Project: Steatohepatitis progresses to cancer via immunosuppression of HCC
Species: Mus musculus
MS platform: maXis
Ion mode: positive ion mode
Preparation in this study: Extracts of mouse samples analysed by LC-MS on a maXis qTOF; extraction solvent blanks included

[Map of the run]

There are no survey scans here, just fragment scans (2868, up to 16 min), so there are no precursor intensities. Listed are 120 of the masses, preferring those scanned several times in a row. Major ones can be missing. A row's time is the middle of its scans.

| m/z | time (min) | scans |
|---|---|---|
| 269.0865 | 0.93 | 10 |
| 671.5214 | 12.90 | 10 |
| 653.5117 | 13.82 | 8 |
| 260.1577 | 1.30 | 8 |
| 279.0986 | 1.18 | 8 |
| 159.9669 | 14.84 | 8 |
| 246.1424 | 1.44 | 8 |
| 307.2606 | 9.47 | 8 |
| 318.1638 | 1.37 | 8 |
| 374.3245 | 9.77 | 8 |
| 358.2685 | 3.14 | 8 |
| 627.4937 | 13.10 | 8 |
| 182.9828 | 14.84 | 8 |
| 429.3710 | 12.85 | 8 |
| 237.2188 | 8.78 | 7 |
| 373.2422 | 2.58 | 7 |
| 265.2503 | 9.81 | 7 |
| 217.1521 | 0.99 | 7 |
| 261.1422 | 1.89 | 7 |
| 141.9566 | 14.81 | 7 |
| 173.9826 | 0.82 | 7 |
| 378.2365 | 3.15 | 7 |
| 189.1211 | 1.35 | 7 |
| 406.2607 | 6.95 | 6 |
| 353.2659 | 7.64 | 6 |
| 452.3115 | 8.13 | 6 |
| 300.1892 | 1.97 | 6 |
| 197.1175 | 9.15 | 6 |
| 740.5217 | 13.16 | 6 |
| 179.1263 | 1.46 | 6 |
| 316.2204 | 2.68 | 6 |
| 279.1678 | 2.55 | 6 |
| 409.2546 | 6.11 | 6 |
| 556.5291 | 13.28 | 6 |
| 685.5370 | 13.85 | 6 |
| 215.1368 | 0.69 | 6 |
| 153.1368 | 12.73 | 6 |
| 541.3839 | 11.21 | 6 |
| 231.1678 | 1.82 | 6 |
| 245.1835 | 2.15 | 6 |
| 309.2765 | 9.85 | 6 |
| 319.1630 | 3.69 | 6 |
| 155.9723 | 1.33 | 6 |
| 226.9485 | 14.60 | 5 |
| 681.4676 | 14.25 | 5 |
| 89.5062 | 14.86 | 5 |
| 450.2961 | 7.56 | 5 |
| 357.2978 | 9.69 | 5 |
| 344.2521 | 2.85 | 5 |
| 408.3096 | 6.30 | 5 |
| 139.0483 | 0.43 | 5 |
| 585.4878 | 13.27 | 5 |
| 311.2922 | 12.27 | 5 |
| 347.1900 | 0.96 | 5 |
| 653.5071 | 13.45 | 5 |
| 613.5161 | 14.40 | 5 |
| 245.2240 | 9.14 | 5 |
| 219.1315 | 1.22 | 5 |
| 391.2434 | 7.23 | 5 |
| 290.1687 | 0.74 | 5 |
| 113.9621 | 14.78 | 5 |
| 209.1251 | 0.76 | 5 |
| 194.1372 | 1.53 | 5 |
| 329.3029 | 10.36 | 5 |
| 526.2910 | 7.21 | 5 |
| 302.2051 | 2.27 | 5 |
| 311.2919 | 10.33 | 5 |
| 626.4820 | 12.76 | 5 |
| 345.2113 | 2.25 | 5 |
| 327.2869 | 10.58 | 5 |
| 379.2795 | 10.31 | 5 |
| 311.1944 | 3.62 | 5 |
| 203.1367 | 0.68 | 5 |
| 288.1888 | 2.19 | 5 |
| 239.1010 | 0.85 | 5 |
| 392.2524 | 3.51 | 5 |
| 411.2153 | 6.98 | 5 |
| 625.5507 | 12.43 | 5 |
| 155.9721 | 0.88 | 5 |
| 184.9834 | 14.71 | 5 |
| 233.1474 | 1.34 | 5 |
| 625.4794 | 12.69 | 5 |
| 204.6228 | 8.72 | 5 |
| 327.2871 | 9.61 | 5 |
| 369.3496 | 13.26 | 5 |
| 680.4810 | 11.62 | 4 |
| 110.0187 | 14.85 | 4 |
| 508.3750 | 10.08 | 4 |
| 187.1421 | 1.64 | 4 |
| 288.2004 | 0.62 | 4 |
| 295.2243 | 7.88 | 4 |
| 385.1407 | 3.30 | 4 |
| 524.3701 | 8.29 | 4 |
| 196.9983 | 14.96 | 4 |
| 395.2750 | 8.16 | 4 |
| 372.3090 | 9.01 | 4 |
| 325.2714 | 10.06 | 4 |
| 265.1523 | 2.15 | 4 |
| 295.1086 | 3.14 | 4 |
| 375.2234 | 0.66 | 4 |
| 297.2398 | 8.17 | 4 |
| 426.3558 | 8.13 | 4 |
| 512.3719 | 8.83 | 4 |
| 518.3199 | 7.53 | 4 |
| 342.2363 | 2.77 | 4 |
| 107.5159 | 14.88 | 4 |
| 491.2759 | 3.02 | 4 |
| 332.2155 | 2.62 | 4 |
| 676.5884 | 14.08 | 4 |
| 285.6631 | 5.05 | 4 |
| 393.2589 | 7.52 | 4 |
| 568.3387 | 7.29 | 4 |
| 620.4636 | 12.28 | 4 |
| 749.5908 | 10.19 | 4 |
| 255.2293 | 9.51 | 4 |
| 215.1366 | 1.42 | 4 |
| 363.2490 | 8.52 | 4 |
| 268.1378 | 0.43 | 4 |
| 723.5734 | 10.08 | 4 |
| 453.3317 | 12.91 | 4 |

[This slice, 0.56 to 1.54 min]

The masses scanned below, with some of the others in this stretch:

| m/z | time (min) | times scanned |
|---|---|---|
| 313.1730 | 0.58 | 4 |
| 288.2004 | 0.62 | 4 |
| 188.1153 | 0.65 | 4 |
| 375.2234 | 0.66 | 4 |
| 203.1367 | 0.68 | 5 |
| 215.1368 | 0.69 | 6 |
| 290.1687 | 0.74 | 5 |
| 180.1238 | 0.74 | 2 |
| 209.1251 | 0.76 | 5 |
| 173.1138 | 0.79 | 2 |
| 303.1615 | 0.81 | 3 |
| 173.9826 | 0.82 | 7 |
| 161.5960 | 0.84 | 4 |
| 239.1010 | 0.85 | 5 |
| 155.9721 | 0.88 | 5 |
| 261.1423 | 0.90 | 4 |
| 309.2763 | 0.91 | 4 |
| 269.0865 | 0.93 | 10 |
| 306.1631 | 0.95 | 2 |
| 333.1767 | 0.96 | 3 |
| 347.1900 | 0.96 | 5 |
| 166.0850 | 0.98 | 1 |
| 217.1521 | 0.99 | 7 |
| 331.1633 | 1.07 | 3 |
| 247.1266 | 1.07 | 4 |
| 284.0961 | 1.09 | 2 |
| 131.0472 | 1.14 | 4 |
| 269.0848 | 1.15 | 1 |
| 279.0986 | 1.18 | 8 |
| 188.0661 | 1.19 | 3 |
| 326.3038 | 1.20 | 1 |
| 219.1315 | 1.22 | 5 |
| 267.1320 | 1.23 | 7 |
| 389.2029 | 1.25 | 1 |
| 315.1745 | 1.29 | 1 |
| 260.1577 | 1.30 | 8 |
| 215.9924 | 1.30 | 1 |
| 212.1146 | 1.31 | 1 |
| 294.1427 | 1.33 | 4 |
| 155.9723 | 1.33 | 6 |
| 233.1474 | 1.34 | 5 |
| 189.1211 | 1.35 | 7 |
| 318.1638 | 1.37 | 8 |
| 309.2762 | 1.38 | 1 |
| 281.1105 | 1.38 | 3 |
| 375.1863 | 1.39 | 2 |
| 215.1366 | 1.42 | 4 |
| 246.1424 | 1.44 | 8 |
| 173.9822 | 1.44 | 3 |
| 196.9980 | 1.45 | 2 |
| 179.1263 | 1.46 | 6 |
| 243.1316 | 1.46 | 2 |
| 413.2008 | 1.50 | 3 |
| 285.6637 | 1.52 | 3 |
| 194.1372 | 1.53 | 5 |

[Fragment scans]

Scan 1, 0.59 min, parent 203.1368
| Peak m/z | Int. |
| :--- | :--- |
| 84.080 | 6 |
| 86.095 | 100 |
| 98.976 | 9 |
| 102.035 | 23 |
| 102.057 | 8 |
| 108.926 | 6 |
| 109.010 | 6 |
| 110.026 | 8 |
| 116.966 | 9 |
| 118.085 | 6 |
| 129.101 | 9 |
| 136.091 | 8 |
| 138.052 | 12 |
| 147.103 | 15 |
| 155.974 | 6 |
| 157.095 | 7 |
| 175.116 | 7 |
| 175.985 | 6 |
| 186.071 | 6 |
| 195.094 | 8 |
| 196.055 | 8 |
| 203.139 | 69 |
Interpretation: Fragments with one fitting formula: 118.085 C5H12NO2+, 86.095 C5H12N+, 84.080 C5H10N+. Possible markers: 86.095 (leucine or isoleucine immonium).

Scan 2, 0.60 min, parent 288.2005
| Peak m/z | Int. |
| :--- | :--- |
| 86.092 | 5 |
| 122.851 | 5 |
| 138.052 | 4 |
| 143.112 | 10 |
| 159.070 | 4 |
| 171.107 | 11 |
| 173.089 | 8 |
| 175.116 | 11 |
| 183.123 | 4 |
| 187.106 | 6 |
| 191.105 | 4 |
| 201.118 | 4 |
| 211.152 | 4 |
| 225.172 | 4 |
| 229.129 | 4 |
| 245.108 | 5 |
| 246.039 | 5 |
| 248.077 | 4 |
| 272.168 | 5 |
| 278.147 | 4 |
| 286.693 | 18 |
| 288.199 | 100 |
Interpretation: Composition C12H26N5O3+; not identified further. This scan alone may not settle the call.

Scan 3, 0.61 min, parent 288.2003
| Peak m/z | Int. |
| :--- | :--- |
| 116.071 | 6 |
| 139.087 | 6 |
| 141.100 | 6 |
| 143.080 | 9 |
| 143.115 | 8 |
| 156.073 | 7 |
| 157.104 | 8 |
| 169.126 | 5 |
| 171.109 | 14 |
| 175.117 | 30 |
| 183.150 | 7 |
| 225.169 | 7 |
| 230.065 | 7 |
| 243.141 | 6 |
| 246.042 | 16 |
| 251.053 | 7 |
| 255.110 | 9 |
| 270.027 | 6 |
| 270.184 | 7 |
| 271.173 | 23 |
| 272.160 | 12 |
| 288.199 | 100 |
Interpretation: Composition C12H26N5O3+; not identified further. This scan alone may not settle the call.

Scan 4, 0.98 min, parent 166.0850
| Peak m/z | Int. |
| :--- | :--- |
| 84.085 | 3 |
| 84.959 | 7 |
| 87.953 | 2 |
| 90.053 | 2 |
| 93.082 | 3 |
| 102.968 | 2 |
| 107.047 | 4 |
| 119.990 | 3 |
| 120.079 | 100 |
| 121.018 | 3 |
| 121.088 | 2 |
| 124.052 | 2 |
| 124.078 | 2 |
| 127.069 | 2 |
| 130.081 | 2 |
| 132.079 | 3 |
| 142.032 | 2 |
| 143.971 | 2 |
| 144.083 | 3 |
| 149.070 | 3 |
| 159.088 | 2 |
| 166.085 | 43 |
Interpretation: Composition C9H12NO2+; not identified further. Estimated probability 1.00.
Fragment ions: 120.079: C8H10N+ (CH2O2 lost); 166.085: precursor
Structure candidates, most likely first: Cinnamic acid, O=C(O)C=Cc1ccccc1 as [M+NH4]+ 26%; Phenylalanine, NC(Cc1ccccc1)C(=O)O as [M+H]+ 9%; not listed 65%

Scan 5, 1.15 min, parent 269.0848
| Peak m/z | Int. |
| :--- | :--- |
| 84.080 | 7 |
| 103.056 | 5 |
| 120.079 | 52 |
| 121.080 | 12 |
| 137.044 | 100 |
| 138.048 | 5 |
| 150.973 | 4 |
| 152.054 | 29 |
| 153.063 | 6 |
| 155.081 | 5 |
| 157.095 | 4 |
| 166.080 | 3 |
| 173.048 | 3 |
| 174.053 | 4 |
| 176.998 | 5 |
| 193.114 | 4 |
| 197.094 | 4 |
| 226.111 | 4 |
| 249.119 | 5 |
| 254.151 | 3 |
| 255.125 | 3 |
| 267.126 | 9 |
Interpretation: Tentatively Inosine, O=c1nc[nH]c2c1ncn2C1OC(CO)C(O)C1O or a related isomer (C10H12N4O5, [M+H]+). This scan alone may not settle the call. Estimated probability 0.56.
Fragment ions: 84.080: C5H10N+ (C5H3N3O5 lost); 120.079: C8H10N+ (C2H3N3O5 lost); 152.054: C4H10NO5+ (C6H3N3 lost); 155.081: C7H11N2O2+ (C3H2N2O3 lost)
Structure candidates for C10H12N4O5 [M+H]+, most likely first: Inosine, O=c1nc[nH]c2c1ncn2C1OC(CO)C(O)C1O 41%; Allopurinol riboside, OCC1OC(n2ncc3c(O)ncnc32)C(O)C1O 13%; 2-(hydroxymethyl)-5-(7H-purin-6-yloxy)oxolane-3,4-diol, OCC1OC(Oc2ncnc3nc[nH]c23)C(O)C1O 3%; not listed 43%

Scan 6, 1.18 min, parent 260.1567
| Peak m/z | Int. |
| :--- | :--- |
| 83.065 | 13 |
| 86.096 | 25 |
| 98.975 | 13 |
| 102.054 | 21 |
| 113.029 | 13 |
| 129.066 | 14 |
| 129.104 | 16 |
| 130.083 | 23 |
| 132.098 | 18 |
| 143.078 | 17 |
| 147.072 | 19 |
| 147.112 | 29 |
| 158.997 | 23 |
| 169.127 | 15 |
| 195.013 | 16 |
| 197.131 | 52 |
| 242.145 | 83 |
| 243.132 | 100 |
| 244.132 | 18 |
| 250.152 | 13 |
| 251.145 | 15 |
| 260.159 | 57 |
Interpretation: Composition C11H22N3O4+; not identified further. This scan alone may not settle the call.

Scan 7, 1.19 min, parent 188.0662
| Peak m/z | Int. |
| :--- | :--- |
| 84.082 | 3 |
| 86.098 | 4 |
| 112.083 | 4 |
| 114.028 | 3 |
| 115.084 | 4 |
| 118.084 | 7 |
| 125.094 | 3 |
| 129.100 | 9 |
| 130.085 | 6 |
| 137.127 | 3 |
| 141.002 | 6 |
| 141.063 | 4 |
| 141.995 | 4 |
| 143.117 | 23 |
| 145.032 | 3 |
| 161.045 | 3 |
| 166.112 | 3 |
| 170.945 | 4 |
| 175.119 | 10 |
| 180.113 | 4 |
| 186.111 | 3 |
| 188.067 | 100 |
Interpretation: No annotation.

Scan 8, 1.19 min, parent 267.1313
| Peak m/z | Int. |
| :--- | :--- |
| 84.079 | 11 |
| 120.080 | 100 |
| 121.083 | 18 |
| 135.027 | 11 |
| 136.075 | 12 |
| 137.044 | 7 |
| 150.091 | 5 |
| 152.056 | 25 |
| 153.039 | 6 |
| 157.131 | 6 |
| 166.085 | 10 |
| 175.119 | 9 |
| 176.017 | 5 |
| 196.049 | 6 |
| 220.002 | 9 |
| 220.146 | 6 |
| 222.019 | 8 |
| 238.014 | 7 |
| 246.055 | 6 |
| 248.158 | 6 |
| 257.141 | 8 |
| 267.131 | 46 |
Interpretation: Likely formula C13H18N2O4 ([M+H]+, ion C13H19N2O4+). This scan alone may not settle the call. Estimated probability 0.76.
Fragment ions: 84.079: C5H10N+ (C8H9NO4 lost); 120.080: C8H10N+ (C5H9NO4 lost); 136.075: C8H10NO+ (C5H9NO3 lost); 150.091: C9H12NO+ (C4H7NO3 lost); 166.085: C9H12NO2+ (C4H7NO2 lost); 267.131: precursor

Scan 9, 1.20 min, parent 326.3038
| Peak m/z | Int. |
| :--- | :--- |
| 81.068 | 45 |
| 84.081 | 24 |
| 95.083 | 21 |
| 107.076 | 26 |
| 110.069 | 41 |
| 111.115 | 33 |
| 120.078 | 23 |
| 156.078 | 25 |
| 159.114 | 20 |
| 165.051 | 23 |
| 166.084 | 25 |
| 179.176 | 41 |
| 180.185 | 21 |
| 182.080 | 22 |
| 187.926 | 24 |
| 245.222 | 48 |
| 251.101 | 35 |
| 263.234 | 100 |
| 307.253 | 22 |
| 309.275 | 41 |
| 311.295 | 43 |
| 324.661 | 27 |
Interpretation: Composition C20H40NO2+; not identified further.

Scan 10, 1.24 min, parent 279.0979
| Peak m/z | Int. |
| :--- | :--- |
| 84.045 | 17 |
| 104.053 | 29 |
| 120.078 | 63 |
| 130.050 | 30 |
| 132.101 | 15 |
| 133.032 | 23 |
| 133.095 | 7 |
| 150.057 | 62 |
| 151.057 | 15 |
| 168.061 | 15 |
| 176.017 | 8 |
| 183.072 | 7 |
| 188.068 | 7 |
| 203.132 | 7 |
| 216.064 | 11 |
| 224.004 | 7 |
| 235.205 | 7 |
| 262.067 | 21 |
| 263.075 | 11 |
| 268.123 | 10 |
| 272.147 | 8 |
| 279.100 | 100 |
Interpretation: [M+H]+ of C10H18N2O5S; best candidate, uncertain: gamma-Glutamylmethionine, CSCCC(NC(=O)CCC(N)C(=O)O)C(=O)O. Estimated probability 0.59. Likely class: Carboxylic acids and derivatives.
Fragment ions: 84.045: C4H6NO+ (C6H13NO4S lost); 104.053: C4H10NS+ (C6H9NO5 lost); 132.101: C6H14NO2+ (C4H5NO3S lost); 133.095: C5H13N2O2+ (C5H6O3S lost); 150.057: C5H12NO2S+ (C5H7NO3 lost); 151.057: C9H11S+; 279.100: precursor
Structure candidates for C10H18N2O5S [M+H]+, most likely first: gamma-Glutamylmethionine, CSCCC(NC(=O)CCC(N)C(=O)O)C(=O)O 59%; not listed 41%

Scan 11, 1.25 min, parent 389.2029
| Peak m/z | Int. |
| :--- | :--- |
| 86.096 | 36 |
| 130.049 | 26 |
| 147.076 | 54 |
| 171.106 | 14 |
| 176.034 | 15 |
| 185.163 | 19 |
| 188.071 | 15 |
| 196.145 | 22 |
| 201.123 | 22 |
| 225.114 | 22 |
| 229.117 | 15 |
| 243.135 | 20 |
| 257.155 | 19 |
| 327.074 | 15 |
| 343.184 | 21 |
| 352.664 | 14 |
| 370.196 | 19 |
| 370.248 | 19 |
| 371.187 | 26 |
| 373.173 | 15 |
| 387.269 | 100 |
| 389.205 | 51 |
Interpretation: Fragments with one fitting formula: 130.049 C5H8NO3+, 86.096 C5H12N+. Possible markers: 86.096 (leucine or isoleucine immonium).

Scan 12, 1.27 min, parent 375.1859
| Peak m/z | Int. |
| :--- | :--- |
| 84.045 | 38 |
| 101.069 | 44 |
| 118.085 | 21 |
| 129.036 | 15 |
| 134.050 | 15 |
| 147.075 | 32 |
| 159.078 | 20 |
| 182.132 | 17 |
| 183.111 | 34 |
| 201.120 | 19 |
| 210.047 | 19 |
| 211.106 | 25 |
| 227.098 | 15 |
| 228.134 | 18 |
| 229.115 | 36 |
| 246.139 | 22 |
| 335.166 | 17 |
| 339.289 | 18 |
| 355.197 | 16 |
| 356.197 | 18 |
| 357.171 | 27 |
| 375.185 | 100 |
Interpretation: Ion formula probably C15H27N4O7+. This spectrum alone may not be enough to confirm it. Estimated probability 0.55.
Fragment ions: 84.045: C4H6NO+; 101.069: C4H9N2O+; 118.085: C5H12NO2+; 147.075: C5H11N2O3+; 159.078: C11H11O+; 183.111: C9H15N2O2+ (C6H12N2O5 lost); 201.120: C9H17N2O3+ (C6H10N2O4 lost); 211.106: C10H15N2O3+ (C5H12N2O4 lost); 227.098: C5H15N4O6+ (C10H12O lost); 229.115: C10H17N2O4+ (C5H10N2O3 lost); 357.171: C15H25N4O6+ (H2O lost); 375.185: precursor

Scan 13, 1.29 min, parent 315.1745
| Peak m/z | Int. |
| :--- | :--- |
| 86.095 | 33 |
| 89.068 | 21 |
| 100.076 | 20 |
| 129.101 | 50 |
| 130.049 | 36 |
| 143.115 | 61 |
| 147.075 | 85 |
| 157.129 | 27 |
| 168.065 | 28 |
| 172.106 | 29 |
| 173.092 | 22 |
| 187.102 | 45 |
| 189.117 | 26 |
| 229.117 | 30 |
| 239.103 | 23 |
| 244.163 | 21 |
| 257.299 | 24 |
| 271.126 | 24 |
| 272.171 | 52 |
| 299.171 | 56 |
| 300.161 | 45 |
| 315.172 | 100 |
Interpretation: Fragments with one fitting formula: 86.095 C5H12N+. Possible markers: 86.095 (leucine or isoleucine immonium).

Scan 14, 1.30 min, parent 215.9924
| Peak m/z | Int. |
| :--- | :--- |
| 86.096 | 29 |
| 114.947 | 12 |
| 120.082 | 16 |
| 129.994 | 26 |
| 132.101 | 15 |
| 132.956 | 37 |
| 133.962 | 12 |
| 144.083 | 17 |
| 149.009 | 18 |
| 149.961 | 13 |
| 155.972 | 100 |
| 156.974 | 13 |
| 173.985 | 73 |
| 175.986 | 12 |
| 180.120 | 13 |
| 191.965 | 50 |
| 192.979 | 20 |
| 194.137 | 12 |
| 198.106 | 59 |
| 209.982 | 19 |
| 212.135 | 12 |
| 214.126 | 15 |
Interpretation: Reads as inorganic or metal-containing ion. This scan alone may not settle the call. Estimated probability 0.75.

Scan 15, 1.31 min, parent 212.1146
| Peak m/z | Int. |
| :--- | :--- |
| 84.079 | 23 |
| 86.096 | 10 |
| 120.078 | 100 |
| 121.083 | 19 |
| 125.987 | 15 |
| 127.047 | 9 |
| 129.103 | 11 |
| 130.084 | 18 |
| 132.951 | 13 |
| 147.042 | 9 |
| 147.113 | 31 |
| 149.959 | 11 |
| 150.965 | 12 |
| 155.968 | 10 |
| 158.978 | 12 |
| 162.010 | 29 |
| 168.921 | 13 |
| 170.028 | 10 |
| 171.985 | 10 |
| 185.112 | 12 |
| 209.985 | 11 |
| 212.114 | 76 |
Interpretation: Fragments with one fitting formula: 86.096 C5H12N+, 84.079 C5H10N+. Possible markers: 84.079 (lysine or pipecolate immonium).

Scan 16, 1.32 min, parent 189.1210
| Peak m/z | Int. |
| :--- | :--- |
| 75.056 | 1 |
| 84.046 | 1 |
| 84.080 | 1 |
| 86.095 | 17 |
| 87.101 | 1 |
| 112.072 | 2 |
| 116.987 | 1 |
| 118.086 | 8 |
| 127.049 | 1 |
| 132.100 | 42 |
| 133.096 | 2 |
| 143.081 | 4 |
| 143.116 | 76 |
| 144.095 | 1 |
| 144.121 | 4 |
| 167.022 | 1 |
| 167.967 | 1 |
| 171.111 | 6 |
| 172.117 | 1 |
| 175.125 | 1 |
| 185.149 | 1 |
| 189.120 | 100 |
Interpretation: Likely formula C8H16N2O3 ([M+H]+, ion C8H17N2O3+). Estimated probability 0.87. Likely class: Carboxylic acids and derivatives.
Fragment ions: 86.095: C5H12N+ (C3H5NO3 lost); 118.086: C5H12NO2+ (C3H5NO lost); 132.100: C6H14NO2+ (C2H3NO lost); 143.081: C6H11N2O2+ (C2H6O lost); 143.116: C7H15N2O+ (CH2O2 lost); 171.111: C8H15N2O2+ (H2O lost); 189.120: precursor
Structure candidates for C8H16N2O3 [M+H]+, most likely first: Gly-Ile, CCC(C)C(NC(=O)CN)C(=O)O 14%; Gly-Leu, CC(C)CC(NC(=O)CN)C(=O)O 7%; not listed 79%

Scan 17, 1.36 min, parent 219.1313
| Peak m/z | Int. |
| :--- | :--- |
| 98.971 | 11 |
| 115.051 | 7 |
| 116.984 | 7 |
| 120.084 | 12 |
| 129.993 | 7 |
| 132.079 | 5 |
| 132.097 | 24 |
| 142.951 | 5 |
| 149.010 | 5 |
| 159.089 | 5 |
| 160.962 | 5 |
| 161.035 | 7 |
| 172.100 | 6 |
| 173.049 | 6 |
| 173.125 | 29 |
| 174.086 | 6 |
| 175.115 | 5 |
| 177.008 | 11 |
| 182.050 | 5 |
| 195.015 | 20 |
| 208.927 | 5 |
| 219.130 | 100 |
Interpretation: Composition C9H19N2O4+; not identified further. This scan alone may not settle the call.

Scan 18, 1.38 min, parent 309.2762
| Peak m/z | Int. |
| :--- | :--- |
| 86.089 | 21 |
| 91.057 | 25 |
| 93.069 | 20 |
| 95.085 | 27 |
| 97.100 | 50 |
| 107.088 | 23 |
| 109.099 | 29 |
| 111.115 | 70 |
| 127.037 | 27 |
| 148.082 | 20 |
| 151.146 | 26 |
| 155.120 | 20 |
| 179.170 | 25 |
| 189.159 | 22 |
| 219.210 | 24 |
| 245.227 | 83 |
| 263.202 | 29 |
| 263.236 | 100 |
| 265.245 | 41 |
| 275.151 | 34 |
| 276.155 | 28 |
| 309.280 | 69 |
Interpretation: Fragments with one fitting formula: 111.115 C8H15+, 97.100 C7H13+, 95.085 C7H11+, 93.069 C7H9+.

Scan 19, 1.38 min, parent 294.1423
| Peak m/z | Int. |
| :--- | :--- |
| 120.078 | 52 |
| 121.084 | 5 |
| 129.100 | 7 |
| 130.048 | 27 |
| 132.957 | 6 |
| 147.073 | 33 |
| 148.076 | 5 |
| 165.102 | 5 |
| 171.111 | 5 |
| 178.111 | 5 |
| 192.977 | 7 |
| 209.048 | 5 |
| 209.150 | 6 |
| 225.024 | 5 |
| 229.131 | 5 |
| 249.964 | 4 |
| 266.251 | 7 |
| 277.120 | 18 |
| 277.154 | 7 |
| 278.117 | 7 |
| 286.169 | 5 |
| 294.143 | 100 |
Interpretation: Tentatively Phe-Gln, NC(=O)CCC(NC(=O)C(N)Cc1ccccc1)C(=O)O or a related isomer (C14H19N3O4, [M+H]+). Estimated probability 0.58. Likely class: Carboxylic acids and derivatives.
Fragment ions: 121.084: C5H13O3+ (C9H7N3O lost); 129.100: C6H13N2O+ (C8H7NO3 lost); 130.048: C5H8NO3+ (C9H12N2O lost); 165.102: C9H13N2O+ (C5H7NO3 lost); 171.111: C8H15N2O2+ (C6H5NO2 lost); 294.143: precursor
Structure candidates for C14H19N3O4 [M+H]+, most likely first: Phe-Gln, NC(=O)CCC(NC(=O)C(N)Cc1ccccc1)C(=O)O 37%; CC(C)(C(=O)NC(CCC(N)=O)C(=O)O)c1ccncc1 (in silico) 4%; not listed 59%

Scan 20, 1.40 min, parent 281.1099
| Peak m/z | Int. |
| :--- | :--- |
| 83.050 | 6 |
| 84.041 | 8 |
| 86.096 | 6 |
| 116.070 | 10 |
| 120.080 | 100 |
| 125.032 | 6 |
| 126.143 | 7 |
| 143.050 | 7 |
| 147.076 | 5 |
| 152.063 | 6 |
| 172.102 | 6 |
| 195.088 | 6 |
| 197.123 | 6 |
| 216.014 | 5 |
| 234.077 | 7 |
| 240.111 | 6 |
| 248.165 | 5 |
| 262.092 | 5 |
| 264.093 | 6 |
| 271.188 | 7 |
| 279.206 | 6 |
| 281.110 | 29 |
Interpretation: Ion formula probably C13H17N2O5+. This scan alone may not settle the call. Estimated probability 0.73.
Fragment ions: 83.050: C5H7O+ (C8H10N2O4 lost); 86.096: C5H12N+ (C8H5NO5 lost); 116.070: C5H10NO2+ (C8H7NO3 lost); 120.080: C8H10N+ (C5H7NO5 lost); 125.032: C5H5N2O2+ (C8H12O3 lost); 147.076: C5H11N2O3+ (C8H6O2 lost); 281.110: precursor
Structure candidates for C13H16N2O5 [M+H]+, most likely first: H-phe-asp-oh, NC(Cc1ccccc1)C(=O)NC(CC(=O)O)C(=O)O 28%; Asp-Phe, NC(CC(=O)O)C(=O)NC(Cc1ccccc1)C(=O)O 5%; not listed 67%

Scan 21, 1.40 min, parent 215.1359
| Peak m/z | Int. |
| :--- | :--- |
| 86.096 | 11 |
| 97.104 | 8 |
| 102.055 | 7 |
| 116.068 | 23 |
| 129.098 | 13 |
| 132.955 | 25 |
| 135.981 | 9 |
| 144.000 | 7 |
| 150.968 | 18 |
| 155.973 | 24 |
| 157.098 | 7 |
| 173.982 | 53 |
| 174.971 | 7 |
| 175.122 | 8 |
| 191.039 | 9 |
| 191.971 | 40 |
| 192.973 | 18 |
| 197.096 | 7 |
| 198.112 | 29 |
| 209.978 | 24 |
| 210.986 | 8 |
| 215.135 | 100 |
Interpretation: Ion formula probably C10H19N2O3+. This scan alone may not settle the call. Some main peaks are unassigned, so the spectrum may be mixed.

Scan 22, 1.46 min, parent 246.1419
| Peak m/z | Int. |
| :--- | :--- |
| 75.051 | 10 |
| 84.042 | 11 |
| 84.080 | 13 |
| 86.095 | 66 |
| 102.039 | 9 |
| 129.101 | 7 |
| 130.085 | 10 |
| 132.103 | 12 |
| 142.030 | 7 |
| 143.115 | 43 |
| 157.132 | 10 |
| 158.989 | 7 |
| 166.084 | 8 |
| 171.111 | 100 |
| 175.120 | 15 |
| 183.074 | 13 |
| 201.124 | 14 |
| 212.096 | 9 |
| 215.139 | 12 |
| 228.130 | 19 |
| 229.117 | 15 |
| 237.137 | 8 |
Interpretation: Likely formula C10H19N3O4 ([M+H]+, ion C10H20N3O4+). Estimated probability 0.81. Likely class: Carboxylic acids and derivatives.
Fragment ions: 84.080: C5H10N+ (C5H10N2O4 lost); 86.095: C5H12N+ (C5H8N2O4 lost); 129.101: C6H13N2O+ (C4H7NO3 lost); 130.085: C6H12NO2+ (C4H8N2O2 lost); 143.115: C7H15N2O+ (C3H5NO3 lost); 157.132: C8H17N2O+ (C2H3NO3 lost); 166.084: C9H12NO2+; 171.111: C8H15N2O2+ (C2H5NO2 lost); 183.074: C8H11N2O3+; 228.130: C10H18N3O3+ (H2O lost); 229.117: C10H17N2O4+ (NH3 lost)
Structure candidates for C10H19N3O4 [M+H]+, most likely first: Gly-Leu-Gly, CC(C)CC(NC(=O)CN)C(=O)NCC(=O)O 31%; Gly-Gly-Ile, CCC(C)C(NC(=O)CNC(=O)CN)C(=O)O 9%; not listed 60%

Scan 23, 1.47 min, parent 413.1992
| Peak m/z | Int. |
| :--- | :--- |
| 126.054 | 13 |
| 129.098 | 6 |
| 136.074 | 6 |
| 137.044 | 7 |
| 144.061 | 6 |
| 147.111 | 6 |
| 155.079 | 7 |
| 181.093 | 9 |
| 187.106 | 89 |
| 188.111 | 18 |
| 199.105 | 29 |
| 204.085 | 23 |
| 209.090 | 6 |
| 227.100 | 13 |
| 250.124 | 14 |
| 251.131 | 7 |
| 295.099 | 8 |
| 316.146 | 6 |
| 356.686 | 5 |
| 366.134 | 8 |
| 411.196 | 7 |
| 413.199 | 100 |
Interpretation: Likely formula C18H28N4O7 ([M+H]+, ion C18H29N4O7+). Estimated probability 0.93.
Fragment ions: 126.054: C6H8NO2+; 136.074: C8H10NO+; 147.111: C6H15N2O2+; 155.079: C7H11N2O2+; 187.106: C8H15N2O3+; 199.105: C9H15N2O3+; 204.085: C8H14NO5+; 209.090: C10H13N2O3+; 227.100: C10H15N2O4+ (C8H14N2O3 lost); 251.131: C8H19N4O5+ (C10H10O2 lost); 295.099: C12H15N4O5+ (C6H14O2 lost); 316.146: C13H22N3O6+ (C5H7NO lost)
Structure candidates for C18H28N4O7 [M+H]+, most likely first: CC(NC(=O)C1CCCN1C(=O)C(CCC(=O)O)NC(=O)C1CCCN1)C(=O)O (in silico) 16%; not listed 84%

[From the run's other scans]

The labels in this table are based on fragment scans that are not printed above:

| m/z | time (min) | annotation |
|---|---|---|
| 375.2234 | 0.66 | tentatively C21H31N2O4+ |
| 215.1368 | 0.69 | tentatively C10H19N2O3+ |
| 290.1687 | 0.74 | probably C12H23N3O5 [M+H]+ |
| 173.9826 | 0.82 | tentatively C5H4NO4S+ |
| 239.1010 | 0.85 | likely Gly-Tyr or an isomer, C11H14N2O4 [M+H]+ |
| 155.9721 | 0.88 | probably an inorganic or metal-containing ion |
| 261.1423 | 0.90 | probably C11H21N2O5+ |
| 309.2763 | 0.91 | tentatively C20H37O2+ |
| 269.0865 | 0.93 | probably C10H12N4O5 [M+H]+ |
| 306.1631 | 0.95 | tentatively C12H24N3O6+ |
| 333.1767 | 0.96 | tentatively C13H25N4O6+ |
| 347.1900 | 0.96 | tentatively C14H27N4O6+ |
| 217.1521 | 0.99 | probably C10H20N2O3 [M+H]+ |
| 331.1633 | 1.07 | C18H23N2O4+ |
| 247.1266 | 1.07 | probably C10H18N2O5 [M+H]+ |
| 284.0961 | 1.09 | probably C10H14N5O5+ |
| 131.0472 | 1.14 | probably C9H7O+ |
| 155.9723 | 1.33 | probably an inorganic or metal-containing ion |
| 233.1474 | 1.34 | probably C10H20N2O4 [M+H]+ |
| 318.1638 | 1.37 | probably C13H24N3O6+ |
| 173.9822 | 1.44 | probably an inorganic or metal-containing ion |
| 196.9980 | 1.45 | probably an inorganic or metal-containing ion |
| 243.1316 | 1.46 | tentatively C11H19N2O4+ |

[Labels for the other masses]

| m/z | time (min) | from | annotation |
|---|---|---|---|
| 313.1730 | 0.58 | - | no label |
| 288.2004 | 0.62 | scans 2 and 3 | probably C12H26N5O3+ |
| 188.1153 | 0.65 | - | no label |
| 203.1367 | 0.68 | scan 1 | no label |
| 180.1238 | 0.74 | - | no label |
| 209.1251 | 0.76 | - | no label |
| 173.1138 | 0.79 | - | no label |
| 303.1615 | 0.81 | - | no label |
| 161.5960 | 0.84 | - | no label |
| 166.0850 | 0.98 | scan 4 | C9H12NO2+ |
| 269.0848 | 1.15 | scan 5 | tentatively Inosine or an isomer, C10H12N4O5 [M+H]+ |
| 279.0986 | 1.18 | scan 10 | tentatively gamma-Glutamylmethionine, C10H18N2O5S [M+H]+ |
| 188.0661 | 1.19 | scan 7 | no label |
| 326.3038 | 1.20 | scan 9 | probably C20H40NO2+ |
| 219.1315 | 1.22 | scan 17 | probably C9H19N2O4+ |
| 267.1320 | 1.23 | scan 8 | probably C13H18N2O4 [M+H]+ |
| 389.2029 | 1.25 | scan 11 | no label |
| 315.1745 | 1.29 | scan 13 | no label |
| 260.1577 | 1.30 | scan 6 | probably C11H22N3O4+ |
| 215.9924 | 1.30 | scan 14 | probably an inorganic or metal-containing ion |
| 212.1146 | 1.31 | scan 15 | no label |
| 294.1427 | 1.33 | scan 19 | tentatively Phe-Gln or an isomer, C14H19N3O4 [M+H]+ |
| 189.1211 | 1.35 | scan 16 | probably C8H16N2O3 [M+H]+ |
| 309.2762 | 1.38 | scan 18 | no label |
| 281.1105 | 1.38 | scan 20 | tentatively C13H17N2O5+ |
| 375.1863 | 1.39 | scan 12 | tentatively C15H27N4O7+ |
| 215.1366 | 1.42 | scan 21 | tentatively C10H19N2O3+ (the spectrum may be mixed) |
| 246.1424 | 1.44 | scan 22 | probably C10H19N3O4 [M+H]+ |
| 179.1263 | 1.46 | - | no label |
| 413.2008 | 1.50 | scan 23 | probably C18H28N4O7 [M+H]+ |
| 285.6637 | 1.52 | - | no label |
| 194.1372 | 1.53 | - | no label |